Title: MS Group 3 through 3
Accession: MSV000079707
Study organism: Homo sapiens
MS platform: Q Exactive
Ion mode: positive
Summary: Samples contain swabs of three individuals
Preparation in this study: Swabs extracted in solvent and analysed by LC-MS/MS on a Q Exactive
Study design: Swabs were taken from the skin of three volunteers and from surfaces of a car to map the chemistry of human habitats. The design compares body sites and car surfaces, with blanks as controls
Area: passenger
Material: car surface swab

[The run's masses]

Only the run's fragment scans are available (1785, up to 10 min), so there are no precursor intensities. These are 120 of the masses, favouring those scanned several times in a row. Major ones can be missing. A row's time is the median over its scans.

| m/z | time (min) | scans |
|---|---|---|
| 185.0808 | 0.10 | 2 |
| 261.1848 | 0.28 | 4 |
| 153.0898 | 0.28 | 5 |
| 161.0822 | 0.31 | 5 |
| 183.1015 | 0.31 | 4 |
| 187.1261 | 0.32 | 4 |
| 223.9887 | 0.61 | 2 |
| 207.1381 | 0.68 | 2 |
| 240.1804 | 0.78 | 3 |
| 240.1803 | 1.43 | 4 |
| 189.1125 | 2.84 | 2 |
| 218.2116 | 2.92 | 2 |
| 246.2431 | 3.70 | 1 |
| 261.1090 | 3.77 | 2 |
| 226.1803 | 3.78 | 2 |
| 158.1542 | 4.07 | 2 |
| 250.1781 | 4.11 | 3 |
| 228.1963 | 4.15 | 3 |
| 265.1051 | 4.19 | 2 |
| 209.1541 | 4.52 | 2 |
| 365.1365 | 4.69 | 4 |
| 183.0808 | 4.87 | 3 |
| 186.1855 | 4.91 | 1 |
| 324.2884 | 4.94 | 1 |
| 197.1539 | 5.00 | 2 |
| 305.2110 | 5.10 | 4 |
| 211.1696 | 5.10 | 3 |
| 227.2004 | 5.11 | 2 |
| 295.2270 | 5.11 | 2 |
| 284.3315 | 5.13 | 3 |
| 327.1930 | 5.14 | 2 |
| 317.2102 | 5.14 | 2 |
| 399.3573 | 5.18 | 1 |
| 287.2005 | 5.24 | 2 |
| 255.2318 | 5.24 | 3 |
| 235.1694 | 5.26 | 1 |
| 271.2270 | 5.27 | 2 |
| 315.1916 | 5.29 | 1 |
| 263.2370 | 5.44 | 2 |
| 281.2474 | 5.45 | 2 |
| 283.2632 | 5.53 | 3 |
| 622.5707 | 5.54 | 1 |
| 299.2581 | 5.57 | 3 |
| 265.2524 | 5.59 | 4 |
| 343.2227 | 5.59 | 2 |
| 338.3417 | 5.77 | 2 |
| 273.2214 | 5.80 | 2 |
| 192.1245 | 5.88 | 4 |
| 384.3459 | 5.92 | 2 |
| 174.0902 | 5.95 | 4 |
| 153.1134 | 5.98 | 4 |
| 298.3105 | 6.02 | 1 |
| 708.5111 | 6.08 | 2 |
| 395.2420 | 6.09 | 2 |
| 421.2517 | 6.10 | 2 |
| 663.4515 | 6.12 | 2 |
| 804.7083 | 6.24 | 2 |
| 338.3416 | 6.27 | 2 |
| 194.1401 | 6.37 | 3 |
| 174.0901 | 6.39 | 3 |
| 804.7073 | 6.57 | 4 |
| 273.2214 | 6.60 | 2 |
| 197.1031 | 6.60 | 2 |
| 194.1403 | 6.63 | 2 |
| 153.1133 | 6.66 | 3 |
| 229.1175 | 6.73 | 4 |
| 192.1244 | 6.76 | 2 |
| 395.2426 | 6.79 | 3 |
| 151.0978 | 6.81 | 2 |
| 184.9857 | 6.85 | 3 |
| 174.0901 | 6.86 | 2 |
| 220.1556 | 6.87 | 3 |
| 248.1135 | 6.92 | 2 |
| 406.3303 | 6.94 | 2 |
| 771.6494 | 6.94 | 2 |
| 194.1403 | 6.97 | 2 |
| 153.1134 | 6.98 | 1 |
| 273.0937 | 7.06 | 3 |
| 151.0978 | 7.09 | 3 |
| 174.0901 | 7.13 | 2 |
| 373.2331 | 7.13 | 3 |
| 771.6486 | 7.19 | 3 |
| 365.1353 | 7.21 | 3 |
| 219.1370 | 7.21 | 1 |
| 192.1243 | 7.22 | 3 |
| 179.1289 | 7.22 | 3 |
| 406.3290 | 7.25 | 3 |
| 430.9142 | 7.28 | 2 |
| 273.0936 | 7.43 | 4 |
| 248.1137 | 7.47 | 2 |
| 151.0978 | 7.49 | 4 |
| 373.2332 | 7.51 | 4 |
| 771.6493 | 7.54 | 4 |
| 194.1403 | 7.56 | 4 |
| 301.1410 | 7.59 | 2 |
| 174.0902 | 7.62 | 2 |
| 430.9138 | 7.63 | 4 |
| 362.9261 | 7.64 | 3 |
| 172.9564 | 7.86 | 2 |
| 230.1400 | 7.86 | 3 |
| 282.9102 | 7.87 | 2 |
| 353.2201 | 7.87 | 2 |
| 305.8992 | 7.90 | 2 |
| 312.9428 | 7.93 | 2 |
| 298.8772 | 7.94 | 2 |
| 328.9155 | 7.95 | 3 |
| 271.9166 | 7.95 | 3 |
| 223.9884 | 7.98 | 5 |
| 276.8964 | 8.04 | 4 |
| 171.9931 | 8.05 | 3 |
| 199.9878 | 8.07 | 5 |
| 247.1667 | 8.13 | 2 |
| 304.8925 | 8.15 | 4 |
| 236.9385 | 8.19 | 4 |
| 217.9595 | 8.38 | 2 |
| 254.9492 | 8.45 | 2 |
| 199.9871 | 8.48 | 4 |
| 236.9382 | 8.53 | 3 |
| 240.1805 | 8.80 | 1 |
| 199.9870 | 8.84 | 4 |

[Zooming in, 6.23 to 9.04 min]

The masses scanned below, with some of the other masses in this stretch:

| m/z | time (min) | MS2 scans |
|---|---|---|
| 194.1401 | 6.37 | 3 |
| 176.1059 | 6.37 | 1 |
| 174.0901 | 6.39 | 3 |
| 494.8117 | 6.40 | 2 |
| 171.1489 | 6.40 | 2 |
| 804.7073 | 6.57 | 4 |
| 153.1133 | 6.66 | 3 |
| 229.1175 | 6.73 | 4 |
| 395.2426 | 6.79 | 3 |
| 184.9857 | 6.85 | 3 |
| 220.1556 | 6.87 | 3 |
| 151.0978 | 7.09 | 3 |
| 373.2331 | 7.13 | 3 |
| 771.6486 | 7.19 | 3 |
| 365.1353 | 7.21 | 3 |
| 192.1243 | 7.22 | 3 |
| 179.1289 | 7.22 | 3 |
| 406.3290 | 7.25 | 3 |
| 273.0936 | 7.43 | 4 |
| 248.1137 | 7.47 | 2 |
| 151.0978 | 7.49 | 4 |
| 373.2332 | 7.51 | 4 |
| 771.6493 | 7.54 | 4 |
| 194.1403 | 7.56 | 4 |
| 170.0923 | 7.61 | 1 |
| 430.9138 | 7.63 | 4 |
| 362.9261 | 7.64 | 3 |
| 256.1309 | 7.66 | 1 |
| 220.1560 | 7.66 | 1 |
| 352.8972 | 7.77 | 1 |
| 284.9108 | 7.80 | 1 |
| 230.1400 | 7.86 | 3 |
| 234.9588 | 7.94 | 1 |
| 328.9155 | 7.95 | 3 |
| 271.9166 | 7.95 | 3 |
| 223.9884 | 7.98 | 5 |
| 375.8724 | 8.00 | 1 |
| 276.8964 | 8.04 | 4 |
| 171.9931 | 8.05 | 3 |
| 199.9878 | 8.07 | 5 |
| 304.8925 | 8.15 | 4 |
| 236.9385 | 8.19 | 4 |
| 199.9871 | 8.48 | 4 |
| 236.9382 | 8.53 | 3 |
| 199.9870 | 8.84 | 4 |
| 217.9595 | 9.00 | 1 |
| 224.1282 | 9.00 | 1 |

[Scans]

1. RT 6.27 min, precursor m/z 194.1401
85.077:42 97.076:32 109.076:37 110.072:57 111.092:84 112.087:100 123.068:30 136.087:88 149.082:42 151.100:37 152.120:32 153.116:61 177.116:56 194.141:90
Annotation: Ion formula C9H16N5+; adduct and structure open.

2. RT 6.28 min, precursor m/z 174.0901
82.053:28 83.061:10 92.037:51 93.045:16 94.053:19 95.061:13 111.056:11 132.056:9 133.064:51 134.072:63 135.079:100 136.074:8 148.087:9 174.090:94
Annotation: Fragments with one fitting formula: 134.072 C7H8N3+, 132.056 C7H6N3+. Formula: undetermined. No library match.

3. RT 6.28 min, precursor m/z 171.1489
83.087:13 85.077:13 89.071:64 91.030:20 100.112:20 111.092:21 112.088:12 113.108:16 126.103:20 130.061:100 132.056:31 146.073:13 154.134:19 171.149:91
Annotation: Ion formula probably C9H19N2O+. This spectrum alone may not be enough to confirm it.

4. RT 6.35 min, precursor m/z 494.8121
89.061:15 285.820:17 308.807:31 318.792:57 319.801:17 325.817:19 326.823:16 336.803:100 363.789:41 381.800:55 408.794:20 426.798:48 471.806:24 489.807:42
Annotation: Likely inorganic or metal-containing ion. (p = 0.80)

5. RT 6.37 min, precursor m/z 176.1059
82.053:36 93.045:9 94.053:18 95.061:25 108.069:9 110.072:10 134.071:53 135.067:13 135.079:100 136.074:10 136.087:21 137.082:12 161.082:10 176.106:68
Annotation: Fragments with one fitting formula: 134.071 C7H8N3+. Formula: undetermined. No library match.

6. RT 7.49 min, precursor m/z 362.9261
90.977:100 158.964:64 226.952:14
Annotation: Likely salt cluster ion. (p = 0.94)

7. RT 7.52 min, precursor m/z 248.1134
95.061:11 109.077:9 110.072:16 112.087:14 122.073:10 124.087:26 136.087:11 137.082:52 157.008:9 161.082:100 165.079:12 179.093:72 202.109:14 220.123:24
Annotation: Mass differences fit CH2O2 to 202.109. Ranked ion formulas (unconfirmed): C10H18NO6+, score 0.60; C11H14N5O2+, score 0.20. The first would be C10H17NO6 as [M+H]+. Under C10H18NO6+: fragment formulas: 202.109 C9H16NO4+, 179.093 C7H15O5+, 161.082 C7H13O4+, 137.082 C5H13O4+. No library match.

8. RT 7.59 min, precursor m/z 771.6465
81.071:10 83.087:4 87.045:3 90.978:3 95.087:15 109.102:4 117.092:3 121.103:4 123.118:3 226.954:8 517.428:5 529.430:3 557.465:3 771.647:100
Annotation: Ion formula probably C49H87O6+.
Peak assignments:
- 83.087: C6H11+
- 87.045: C4H7O2+
- 95.087: C7H11+
- 109.102: C8H13+
- 117.092: C6H13O2+
- 121.103: C9H13+
- 517.428: C33H57O4+
- 529.430: C34H57O4+
- 771.647: C49H87O6+ precursor

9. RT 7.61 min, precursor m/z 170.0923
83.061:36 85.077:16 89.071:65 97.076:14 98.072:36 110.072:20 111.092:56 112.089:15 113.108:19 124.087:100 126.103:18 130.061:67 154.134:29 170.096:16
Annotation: Likely formula C7H11N3O2 ([M+H]+, ion C7H12N3O2+). (p = 0.82).
Peak assignments:
- 83.061: C4H7N2+ loss of C3H5NO2
- 85.077: C4H9N2+ loss of C3H3NO2
- 89.071: C3H9N2O+ loss of C4H3NO
- 97.076: C5H9N2+ loss of C2H3NO2
- 98.072: C4H8N3+ loss of C3H4O2
- 110.072: C5H8N3+ loss of C2H4O2
- 111.092: C6H11N2+ loss of CHNO2
- 124.087: C6H10N3+ loss of CH2O2
- 126.103: C6H12N3+ loss of CO2
- 130.061: C4H8N3O2+ loss of C3H4

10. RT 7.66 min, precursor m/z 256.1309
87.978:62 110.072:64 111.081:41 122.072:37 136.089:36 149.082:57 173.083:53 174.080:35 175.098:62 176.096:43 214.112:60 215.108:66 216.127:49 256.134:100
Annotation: Formula: undetermined. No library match.

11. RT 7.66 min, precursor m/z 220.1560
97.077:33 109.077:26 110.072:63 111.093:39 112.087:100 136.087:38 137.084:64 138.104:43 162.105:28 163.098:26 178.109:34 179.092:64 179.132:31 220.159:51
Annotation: Mass differences fit C3H6 to 178.109. Fragments with one fitting formula: 136.087 C7H10N3+, 109.077 C6H9N2+, 97.077 C5H9N2+. Formula: undetermined. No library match.

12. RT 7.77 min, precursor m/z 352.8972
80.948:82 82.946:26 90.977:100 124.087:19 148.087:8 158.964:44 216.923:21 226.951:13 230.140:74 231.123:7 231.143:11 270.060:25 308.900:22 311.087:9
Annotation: Reads as salt cluster ion (C4H4O8ClNa6+). (p = 0.90)

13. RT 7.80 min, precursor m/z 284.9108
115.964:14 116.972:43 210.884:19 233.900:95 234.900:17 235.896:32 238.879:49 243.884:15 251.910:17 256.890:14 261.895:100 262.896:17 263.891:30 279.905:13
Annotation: Likely inorganic or metal-containing ion. (p = 0.80)

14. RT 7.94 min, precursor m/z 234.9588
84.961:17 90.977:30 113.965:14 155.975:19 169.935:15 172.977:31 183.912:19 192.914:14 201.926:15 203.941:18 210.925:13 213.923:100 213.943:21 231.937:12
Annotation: Likely inorganic or metal-containing ion. (p = 0.80)

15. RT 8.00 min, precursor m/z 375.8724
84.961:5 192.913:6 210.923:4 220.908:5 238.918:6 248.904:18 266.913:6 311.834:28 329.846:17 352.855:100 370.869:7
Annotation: Likely inorganic or metal-containing ion. (p = 0.80)

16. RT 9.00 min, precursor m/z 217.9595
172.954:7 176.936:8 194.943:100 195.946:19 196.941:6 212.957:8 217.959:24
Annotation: Likely inorganic or metal-containing ion. (p = 0.80)

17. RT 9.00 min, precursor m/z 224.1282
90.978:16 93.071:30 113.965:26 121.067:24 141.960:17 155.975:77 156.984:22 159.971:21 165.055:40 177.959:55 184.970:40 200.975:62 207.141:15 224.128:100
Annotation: Ion formula probably C12H18NO3+. This spectrum alone may not be enough to confirm it. Some main peaks are unassigned, so the spectrum may be mixed.

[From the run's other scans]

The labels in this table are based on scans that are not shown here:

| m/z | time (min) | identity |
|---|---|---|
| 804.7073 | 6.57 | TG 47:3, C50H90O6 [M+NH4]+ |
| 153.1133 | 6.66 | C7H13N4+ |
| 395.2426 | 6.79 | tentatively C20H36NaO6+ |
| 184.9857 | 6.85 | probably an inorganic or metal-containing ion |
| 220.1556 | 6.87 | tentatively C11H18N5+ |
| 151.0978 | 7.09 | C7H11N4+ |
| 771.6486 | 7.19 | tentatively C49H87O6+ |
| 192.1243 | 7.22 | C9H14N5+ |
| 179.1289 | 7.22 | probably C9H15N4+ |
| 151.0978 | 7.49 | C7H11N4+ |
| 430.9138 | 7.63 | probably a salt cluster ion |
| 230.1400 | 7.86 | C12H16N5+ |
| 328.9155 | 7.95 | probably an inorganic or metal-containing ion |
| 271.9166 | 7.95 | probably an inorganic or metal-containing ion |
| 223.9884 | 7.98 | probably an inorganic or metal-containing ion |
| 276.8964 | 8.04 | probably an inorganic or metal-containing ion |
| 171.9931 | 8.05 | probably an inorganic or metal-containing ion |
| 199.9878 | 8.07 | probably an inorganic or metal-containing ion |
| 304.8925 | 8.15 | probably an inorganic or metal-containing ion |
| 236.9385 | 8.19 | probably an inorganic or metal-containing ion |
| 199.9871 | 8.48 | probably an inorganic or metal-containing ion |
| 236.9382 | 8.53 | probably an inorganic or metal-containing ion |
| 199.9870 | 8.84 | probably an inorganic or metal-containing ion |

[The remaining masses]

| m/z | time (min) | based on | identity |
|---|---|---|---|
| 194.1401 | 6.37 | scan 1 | probably C9H16N5+ |
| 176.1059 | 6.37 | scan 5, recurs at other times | unlabelled (perhaps background, or a peak's tail) |
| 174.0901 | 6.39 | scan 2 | unlabelled |
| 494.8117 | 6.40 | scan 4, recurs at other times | probably an inorganic or metal-containing ion (perhaps background, or a peak's tail) |
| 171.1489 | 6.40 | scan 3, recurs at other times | tentatively C9H19N2O+ (perhaps background, or a peak's tail) |
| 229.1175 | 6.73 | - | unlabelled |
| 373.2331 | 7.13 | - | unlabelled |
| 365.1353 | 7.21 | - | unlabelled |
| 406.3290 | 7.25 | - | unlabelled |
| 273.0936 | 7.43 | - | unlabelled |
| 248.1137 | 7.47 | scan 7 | unlabelled |
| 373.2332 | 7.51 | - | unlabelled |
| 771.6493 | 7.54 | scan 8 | tentatively C49H87O6+ |
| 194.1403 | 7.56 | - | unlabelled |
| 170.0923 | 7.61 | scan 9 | probably C7H11N3O2 [M+H]+ |
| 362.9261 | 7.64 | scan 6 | probably a salt cluster ion |
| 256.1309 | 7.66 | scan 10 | unlabelled |
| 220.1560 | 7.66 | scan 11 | unlabelled |
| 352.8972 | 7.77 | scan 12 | probably a salt cluster ion |
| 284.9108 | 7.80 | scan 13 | probably an inorganic or metal-containing ion |
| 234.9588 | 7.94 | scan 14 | probably an inorganic or metal-containing ion |
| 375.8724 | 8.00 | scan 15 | probably an inorganic or metal-containing ion |
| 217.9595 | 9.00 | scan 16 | probably an inorganic or metal-containing ion |
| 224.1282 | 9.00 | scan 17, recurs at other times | tentatively C12H18NO3+ (the spectrum may be mixed) (perhaps background, or a peak's tail) |